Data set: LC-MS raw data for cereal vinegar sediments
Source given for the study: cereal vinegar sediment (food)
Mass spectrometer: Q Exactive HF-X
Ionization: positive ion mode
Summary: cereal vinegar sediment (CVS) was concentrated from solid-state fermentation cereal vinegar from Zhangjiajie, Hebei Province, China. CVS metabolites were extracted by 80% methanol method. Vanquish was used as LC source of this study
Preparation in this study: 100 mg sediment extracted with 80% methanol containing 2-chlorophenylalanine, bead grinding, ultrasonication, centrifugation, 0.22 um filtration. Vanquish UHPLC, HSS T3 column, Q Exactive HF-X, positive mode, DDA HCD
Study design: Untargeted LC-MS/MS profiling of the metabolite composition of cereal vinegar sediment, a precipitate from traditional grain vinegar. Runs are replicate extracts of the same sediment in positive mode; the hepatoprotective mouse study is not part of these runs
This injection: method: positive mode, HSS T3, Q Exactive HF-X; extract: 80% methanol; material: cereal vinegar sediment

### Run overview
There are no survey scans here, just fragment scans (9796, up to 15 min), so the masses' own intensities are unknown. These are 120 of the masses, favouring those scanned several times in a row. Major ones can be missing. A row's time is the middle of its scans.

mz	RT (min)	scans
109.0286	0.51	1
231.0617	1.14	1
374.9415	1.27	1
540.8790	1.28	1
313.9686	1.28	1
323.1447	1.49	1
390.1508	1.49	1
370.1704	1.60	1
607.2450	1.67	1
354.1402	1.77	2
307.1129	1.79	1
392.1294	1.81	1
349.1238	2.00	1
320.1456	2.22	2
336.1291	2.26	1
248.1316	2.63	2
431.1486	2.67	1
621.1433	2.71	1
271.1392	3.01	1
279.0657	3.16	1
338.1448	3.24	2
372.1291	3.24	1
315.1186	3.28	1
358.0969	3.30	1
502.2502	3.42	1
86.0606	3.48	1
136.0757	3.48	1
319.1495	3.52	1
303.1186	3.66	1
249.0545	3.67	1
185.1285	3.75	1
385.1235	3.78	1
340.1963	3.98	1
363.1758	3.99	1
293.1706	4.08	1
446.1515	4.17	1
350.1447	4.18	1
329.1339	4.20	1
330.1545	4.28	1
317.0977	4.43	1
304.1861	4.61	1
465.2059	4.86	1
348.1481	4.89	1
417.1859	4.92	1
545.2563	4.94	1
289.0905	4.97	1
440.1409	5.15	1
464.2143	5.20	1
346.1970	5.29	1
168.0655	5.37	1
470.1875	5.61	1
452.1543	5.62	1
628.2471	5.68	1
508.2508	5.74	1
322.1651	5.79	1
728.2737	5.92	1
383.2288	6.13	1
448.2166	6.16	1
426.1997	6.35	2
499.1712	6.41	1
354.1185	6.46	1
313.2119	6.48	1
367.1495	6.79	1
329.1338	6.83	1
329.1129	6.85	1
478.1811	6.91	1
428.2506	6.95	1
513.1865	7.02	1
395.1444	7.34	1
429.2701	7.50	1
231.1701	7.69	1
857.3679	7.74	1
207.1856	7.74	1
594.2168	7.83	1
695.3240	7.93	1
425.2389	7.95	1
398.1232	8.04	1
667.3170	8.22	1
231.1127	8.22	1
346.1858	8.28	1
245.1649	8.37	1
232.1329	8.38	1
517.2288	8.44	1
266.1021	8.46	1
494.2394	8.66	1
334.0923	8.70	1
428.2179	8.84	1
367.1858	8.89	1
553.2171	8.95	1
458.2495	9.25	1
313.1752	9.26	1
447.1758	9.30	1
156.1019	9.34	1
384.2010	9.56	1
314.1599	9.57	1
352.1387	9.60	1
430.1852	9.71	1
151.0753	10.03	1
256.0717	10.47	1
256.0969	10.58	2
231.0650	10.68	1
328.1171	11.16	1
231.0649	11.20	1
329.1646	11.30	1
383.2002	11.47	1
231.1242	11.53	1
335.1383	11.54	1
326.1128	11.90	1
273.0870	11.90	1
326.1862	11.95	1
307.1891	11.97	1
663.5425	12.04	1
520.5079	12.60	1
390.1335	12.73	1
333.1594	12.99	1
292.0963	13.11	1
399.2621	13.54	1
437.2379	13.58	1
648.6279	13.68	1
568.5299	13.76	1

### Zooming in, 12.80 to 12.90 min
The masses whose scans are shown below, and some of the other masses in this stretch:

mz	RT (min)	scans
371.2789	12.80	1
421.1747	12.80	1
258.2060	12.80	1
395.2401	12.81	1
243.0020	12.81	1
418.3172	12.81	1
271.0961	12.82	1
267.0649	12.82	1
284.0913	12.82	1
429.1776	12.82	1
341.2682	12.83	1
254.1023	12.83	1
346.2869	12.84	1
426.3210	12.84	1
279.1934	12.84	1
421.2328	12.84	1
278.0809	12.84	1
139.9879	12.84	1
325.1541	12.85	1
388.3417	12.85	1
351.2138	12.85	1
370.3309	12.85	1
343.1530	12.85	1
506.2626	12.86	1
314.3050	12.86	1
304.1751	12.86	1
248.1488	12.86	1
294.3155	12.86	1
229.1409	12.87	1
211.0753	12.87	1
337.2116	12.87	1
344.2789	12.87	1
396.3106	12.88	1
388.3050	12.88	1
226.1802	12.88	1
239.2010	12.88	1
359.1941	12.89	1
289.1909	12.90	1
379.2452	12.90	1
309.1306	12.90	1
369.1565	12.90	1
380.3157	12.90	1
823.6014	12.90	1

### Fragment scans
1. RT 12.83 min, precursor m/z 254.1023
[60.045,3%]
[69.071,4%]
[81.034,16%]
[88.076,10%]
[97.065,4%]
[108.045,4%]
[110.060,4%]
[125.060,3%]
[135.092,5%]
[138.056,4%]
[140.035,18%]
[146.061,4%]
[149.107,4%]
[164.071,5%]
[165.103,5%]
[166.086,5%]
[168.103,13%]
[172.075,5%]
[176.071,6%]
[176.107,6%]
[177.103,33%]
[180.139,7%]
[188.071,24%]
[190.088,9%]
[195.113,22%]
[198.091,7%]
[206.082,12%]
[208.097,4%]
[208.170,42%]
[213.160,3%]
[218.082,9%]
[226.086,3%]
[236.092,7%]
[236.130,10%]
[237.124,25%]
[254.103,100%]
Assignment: Best ion formula, uncertain: C12H16NO5+. This ion alone may not settle the call.

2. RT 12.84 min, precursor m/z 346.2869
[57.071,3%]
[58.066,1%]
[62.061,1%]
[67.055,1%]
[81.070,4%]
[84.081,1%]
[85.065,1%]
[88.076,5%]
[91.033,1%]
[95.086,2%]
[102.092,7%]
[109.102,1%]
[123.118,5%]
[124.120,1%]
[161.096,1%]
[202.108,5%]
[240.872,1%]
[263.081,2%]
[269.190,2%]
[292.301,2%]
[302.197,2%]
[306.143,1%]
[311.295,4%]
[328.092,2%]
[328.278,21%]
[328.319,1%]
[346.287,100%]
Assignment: Losses from the precursor: H2O to 328.278. By mass alone: 123.118 C9H15+, 109.102 C8H13+, 102.092 C5H12NO+, 95.086 C7H11+, 88.076 C4H10NO+, 85.065 C5H9O+, 84.081 C5H10N+, 81.070 C6H9+, 67.055 C5H7+, 62.061 C2H8NO+, 58.066 C3H8N+, 57.071 C4H9+. Tentative formulas, best first: C20H41ClNO+, score 0.14.

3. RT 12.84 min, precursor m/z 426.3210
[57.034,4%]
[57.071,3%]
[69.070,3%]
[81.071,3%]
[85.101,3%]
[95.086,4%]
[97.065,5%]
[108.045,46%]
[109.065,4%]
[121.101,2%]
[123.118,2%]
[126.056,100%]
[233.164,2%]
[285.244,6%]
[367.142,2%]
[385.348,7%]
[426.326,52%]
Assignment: Tentative formulas, best first: C24H44NO5+, score 0.89. Assuming C24H44NO5+: assigned ions: 285.244 C17H33O3+, 109.065 C7H9O+, 97.065 C6H9O+.

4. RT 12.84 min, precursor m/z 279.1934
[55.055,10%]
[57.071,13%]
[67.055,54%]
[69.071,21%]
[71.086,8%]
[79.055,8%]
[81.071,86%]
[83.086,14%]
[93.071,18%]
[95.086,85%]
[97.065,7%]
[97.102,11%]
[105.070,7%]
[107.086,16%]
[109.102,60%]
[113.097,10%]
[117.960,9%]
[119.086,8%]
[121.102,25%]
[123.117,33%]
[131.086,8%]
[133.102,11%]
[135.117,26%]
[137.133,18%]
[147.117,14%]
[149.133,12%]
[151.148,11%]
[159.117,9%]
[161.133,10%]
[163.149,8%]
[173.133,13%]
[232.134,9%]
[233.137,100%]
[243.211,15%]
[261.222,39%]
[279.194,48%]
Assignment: By mass alone: 151.148 C11H19+, 137.133 C10H17+, 123.117 C9H15+, 113.097 C7H13O+, 109.102 C8H13+, 97.102 C7H13+, 97.065 C6H9O+, 95.086 C7H11+, 83.086 C6H11+, 81.071 C6H9+, 79.055 C6H7+, 71.086 C5H11+, 69.071 C5H9+, 67.055 C5H7+, 57.071 C4H9+, 55.055 C4H7+.

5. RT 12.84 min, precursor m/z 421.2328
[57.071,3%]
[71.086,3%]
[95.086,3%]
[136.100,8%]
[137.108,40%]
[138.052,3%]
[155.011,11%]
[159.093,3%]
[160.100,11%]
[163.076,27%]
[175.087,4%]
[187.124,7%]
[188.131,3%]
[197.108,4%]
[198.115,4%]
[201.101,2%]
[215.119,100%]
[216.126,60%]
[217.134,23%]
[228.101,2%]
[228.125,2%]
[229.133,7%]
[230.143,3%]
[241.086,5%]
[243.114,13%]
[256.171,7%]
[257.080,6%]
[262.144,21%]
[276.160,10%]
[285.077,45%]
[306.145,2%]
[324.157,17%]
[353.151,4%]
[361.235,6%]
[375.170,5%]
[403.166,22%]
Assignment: By mass alone: 137.108 C8H13N2+. Tentative formulas, best first: C22H33N2O6+, score 0.28.

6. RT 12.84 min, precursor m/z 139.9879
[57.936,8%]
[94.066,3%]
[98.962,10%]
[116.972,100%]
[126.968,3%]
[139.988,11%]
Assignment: Reads as inorganic or metal-containing ion.

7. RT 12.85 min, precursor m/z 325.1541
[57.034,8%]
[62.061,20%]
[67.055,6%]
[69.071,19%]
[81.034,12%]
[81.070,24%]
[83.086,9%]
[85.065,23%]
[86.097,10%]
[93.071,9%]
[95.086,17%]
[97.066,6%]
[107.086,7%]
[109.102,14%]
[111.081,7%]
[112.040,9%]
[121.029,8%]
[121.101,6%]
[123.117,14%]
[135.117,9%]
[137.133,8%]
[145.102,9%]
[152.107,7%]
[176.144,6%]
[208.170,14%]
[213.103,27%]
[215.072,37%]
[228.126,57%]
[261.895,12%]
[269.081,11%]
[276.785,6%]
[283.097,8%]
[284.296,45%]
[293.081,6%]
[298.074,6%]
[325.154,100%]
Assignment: By mass alone: 145.102 C11H13+, 137.133 C10H17+, 135.117 C10H15+, 123.117 C9H15+, 121.101 C9H13+, 112.040 C5H6NO2+, 111.081 C7H11O+, 109.102 C8H13+, 107.086 C8H11+, 97.066 C6H9O+, 95.086 C7H11+, 93.071 C7H9+, 86.097 C5H12N+, 85.065 C5H9O+, 83.086 C6H11+, 81.070 C6H9+, 81.034 C5H5O+, 69.071 C5H9+, 62.061 C2H8NO+, 57.034 C3H5O+.

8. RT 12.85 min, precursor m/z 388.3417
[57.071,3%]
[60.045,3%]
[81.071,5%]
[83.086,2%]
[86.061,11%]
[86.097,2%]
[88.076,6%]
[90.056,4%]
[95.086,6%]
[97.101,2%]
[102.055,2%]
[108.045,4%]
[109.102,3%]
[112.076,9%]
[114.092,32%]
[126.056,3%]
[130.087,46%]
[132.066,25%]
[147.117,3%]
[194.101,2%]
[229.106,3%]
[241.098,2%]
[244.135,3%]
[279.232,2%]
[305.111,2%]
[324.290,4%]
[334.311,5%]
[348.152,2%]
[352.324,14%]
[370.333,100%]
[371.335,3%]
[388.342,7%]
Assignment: Ion C22H46NO4+, likely [M+H]+ of C22H45NO4; structure open.
Peaks: 81.071 C6H9+; 86.061 C4H8NO+; 88.076 C4H10NO+; 90.056 C3H8NO2+; 95.086 C7H11+; 108.045 C6H6NO+; 112.076 C6H10NO+; 114.092 C6H12NO+; 130.087 C6H12NO2+; 132.066 C5H10NO3+; 334.311 C22H40NO+; 352.324 C22H42NO2+; 370.333 C22H44NO3+; 388.342 precursor

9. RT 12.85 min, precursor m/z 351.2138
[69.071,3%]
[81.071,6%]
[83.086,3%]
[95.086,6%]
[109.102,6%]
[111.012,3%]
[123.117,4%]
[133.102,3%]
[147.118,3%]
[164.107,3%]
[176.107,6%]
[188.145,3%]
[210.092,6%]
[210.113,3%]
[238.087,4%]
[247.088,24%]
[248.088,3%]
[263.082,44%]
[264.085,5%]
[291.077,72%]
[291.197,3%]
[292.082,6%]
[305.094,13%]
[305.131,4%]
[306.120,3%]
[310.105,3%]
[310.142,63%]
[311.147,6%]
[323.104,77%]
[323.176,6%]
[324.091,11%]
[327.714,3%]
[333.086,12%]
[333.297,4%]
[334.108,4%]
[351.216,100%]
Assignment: Best ion formula, uncertain: C18H32NaO5+. This spectrum alone may not be enough to confirm it. Some main peaks are unassigned, so the spectrum may be mixed.

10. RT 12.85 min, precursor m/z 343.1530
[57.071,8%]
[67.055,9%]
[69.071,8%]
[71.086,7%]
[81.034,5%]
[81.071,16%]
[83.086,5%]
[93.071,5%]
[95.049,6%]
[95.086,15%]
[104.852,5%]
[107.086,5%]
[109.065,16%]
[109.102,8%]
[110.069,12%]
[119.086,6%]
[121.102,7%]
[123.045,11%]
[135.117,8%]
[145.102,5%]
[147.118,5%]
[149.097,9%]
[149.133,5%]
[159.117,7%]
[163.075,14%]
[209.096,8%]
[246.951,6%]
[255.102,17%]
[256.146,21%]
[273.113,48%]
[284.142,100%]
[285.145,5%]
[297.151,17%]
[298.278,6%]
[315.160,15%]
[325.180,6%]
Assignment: Ion formula C20H23O5+; adduct and structure open.
Peaks: 57.071 C4H9+; 67.055 C5H7+; 69.071 C5H9+; 71.086 C5H11+; 81.034 C5H5O+; 81.071 C6H9+; 83.086 C6H11+; 93.071 C7H9+; 95.049 C6H7O+; 95.086 C7H11+; 107.086 C8H11+; 109.065 C7H9O+; 109.102 C8H13+; 119.086 C9H11+; 121.102 C9H13+; 123.045 C7H7O2+; 135.117 C10H15+; 145.102 C11H13+; 147.118 C11H15+; 149.097 C10H13O+; 149.133 C11H17+; 159.117 C12H15+; 163.075 C10H11O2+; 209.096 C15H13O+; 255.102 C16H15O3+; 273.113 C16H17O4+; 284.142 C18H20O3+•; 297.151 C19H21O3+; 315.160 C19H23O4+

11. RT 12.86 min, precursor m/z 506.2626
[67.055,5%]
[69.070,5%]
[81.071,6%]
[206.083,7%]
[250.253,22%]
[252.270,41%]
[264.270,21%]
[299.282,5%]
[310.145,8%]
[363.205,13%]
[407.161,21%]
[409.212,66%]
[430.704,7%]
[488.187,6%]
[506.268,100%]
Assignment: By mass alone: 81.071 C6H9+, 69.070 C5H9+, 67.055 C5H7+.

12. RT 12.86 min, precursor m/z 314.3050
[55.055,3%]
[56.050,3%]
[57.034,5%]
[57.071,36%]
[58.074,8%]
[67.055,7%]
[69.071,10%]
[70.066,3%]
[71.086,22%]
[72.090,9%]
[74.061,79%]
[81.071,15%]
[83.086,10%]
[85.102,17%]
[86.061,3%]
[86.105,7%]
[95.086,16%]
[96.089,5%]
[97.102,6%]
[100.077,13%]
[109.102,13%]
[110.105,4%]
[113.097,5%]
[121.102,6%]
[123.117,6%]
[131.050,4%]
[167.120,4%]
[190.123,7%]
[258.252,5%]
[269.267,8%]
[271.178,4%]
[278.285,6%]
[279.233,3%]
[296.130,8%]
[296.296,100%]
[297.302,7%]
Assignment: Ion formula C19H40NO2+; adduct and structure open.
Peaks: 57.034 C3H5O+; 57.071 C4H9+; 67.055 C5H7+; 69.071 C5H9+; 71.086 C5H11+; 74.061 C3H8NO+; 81.071 C6H9+; 83.086 C6H11+; 85.102 C6H13+; 95.086 C7H11+; 97.102 C7H13+; 100.077 C5H10NO+; 109.102 C8H13+; 113.097 C7H13O+; 121.102 C9H13+; 123.117 C9H15+; 278.285 C19H36N+; 296.296 C19H38NO+

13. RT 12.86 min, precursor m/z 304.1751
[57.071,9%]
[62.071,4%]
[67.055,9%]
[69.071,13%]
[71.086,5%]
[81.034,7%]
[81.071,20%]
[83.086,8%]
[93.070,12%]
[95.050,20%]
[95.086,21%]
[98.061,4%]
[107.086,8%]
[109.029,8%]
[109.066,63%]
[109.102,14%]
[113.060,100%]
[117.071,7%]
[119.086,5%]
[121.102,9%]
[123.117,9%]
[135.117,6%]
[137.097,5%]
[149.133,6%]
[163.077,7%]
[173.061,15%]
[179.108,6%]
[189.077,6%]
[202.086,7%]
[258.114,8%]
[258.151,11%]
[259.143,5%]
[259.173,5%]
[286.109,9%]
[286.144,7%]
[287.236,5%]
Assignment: Best ion formula, uncertain: C14H26NO6+.
Peaks: 57.071 C4H9+; 67.055 C5H7+; 69.071 C5H9+; 71.086 C5H11+; 81.034 C5H5O+; 81.071 C6H9+; 83.086 C6H11+; 93.070 C7H9+; 95.050 C6H7O+; 95.086 C7H11+; 98.061 C5H8NO+; 107.086 C8H11+; 109.029 C6H5O2+; 109.066 C7H9O+; 109.102 C8H13+; 113.060 C6H9O2+; 117.071 C9H9+; 119.086 C9H11+; 121.102 C9H13+; 123.117 C9H15+; 135.117 C10H15+; 137.097 C9H13O+; 149.133 C11H17+; 163.077 C10H11O2+; 173.061 C11H9O2+; 179.108 C11H15O2+; 189.077 C8H13O5+; 202.086 C12H12NO2+

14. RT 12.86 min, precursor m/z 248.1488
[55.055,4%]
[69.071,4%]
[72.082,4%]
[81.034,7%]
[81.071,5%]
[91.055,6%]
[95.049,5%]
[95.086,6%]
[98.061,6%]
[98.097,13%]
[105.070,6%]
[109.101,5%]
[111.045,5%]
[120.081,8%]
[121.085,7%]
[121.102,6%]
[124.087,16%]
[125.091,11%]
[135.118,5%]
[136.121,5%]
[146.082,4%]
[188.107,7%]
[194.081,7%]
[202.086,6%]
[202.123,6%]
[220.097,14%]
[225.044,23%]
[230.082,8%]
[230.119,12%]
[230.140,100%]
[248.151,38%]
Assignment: Ion C11H22NO5+, likely [M+H]+ of C11H21NO5; structure open.
Peaks: 55.055 C4H7+; 69.071 C5H9+; 81.034 C5H5O+; 81.071 C6H9+; 91.055 C7H7+; 95.049 C6H7O+; 95.086 C7H11+; 98.061 C5H8NO+; 98.097 C6H12N+; 105.070 C8H9+; 109.101 C8H13+; 111.045 C6H7O2+; 120.081 C8H10N+; 121.102 C9H13+; 135.118 C10H15+; 146.082 C6H12NO3+; 230.140 C11H20NO4+; 248.151 precursor

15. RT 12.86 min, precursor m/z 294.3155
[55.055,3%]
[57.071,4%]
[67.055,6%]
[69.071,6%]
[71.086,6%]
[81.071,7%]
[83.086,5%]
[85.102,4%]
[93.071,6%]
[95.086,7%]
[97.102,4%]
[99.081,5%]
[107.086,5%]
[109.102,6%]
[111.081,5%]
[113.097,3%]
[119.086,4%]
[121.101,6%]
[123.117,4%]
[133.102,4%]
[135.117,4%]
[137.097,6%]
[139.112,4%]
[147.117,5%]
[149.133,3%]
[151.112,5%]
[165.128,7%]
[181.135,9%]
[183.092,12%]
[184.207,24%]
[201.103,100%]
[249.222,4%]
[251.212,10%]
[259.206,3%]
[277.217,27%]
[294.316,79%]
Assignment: Best ion formula, uncertain: C20H40N+. This ion alone may not settle the call.

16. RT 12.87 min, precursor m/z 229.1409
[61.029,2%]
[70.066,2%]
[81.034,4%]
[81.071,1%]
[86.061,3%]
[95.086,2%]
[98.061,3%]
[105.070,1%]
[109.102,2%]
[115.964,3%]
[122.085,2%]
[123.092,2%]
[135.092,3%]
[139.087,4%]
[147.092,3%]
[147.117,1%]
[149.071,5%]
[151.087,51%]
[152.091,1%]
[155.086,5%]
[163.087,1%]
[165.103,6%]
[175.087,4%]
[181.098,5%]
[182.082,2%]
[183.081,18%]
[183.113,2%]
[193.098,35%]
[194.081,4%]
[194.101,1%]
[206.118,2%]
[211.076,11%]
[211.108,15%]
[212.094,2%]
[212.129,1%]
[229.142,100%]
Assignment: By mass alone: 135.092 C8H11N2+.

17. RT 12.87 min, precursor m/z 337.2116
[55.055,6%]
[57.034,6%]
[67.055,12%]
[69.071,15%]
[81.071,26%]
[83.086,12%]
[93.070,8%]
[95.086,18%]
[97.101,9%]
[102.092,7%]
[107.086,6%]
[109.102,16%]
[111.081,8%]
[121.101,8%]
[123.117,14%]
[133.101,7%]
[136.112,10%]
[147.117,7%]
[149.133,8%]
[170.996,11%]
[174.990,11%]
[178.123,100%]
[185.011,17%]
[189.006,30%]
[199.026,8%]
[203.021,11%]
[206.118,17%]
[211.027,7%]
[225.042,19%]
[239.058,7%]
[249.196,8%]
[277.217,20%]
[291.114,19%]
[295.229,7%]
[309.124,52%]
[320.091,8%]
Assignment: By mass alone: 149.133 C11H17+, 147.117 C11H15+, 136.112 C9H14N+, 133.101 C10H13+, 123.117 C9H15+, 121.101 C9H13+, 111.081 C7H11O+, 109.102 C8H13+, 107.086 C8H11+, 102.092 C5H12NO+, 97.101 C7H13+, 95.086 C7H11+, 93.070 C7H9+, 83.086 C6H11+, 81.071 C6H9+, 67.055 C5H7+, 57.034 C3H5O+.

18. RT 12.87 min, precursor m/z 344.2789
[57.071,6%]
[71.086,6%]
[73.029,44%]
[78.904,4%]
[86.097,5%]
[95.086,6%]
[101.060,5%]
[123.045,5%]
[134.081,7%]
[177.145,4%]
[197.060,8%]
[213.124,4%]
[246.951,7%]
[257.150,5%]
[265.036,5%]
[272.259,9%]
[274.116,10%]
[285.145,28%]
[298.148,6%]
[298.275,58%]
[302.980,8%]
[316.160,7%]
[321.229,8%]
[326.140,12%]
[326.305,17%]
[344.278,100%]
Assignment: Losses from the precursor: CH2O2 to 298.275. By mass alone: 123.045 C7H7O2+, 101.060 C5H9O2+, 95.086 C7H11+, 86.097 C5H12N+, 73.029 C3H5O2+, 71.086 C5H11+, 57.071 C4H9+.

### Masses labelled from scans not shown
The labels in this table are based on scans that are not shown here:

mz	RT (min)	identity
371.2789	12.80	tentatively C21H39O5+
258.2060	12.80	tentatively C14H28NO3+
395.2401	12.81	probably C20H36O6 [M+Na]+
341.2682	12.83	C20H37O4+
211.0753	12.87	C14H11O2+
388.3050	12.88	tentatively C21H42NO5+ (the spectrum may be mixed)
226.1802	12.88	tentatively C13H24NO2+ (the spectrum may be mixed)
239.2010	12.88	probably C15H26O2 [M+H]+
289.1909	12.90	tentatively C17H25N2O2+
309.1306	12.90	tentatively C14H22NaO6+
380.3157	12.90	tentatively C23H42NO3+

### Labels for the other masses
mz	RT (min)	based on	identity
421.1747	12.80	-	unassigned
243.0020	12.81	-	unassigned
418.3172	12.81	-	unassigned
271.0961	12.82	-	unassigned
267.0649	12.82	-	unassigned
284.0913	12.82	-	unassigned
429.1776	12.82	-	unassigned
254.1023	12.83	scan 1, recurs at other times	tentatively C12H16NO5+ (perhaps background, or a peak's tail)
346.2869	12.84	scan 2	unassigned
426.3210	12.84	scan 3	unassigned
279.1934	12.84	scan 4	unassigned
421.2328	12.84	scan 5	unassigned
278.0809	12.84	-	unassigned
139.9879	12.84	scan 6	probably an inorganic or metal-containing ion
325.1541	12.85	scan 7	unassigned
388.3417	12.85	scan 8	probably C22H45NO4 [M+H]+
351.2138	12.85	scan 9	tentatively C18H32NaO5+ (the spectrum may be mixed)
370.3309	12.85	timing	probably [M+H-H2O]+ of the molecule that gives 388.3417 (C22H45NO4)
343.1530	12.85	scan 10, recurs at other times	C20H23O5+ (perhaps background, or a peak's tail)
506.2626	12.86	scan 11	unassigned
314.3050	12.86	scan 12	C19H40NO2+
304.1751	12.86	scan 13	tentatively C14H26NO6+
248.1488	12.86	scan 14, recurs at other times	probably C11H21NO5 [M+H]+ (perhaps background, or a peak's tail)
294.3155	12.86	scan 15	tentatively C20H40N+
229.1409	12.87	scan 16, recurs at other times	unassigned (perhaps background, or a peak's tail)
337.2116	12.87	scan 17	unassigned
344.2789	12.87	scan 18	unassigned
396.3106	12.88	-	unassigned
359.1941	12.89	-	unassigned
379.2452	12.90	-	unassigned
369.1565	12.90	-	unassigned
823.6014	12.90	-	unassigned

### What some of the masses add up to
- At 12.85 min, 2 masses probably come from one molecule, C22H45NO4: 388.3417 [M+H]+ and 370.3309 [M+H-H2O]+.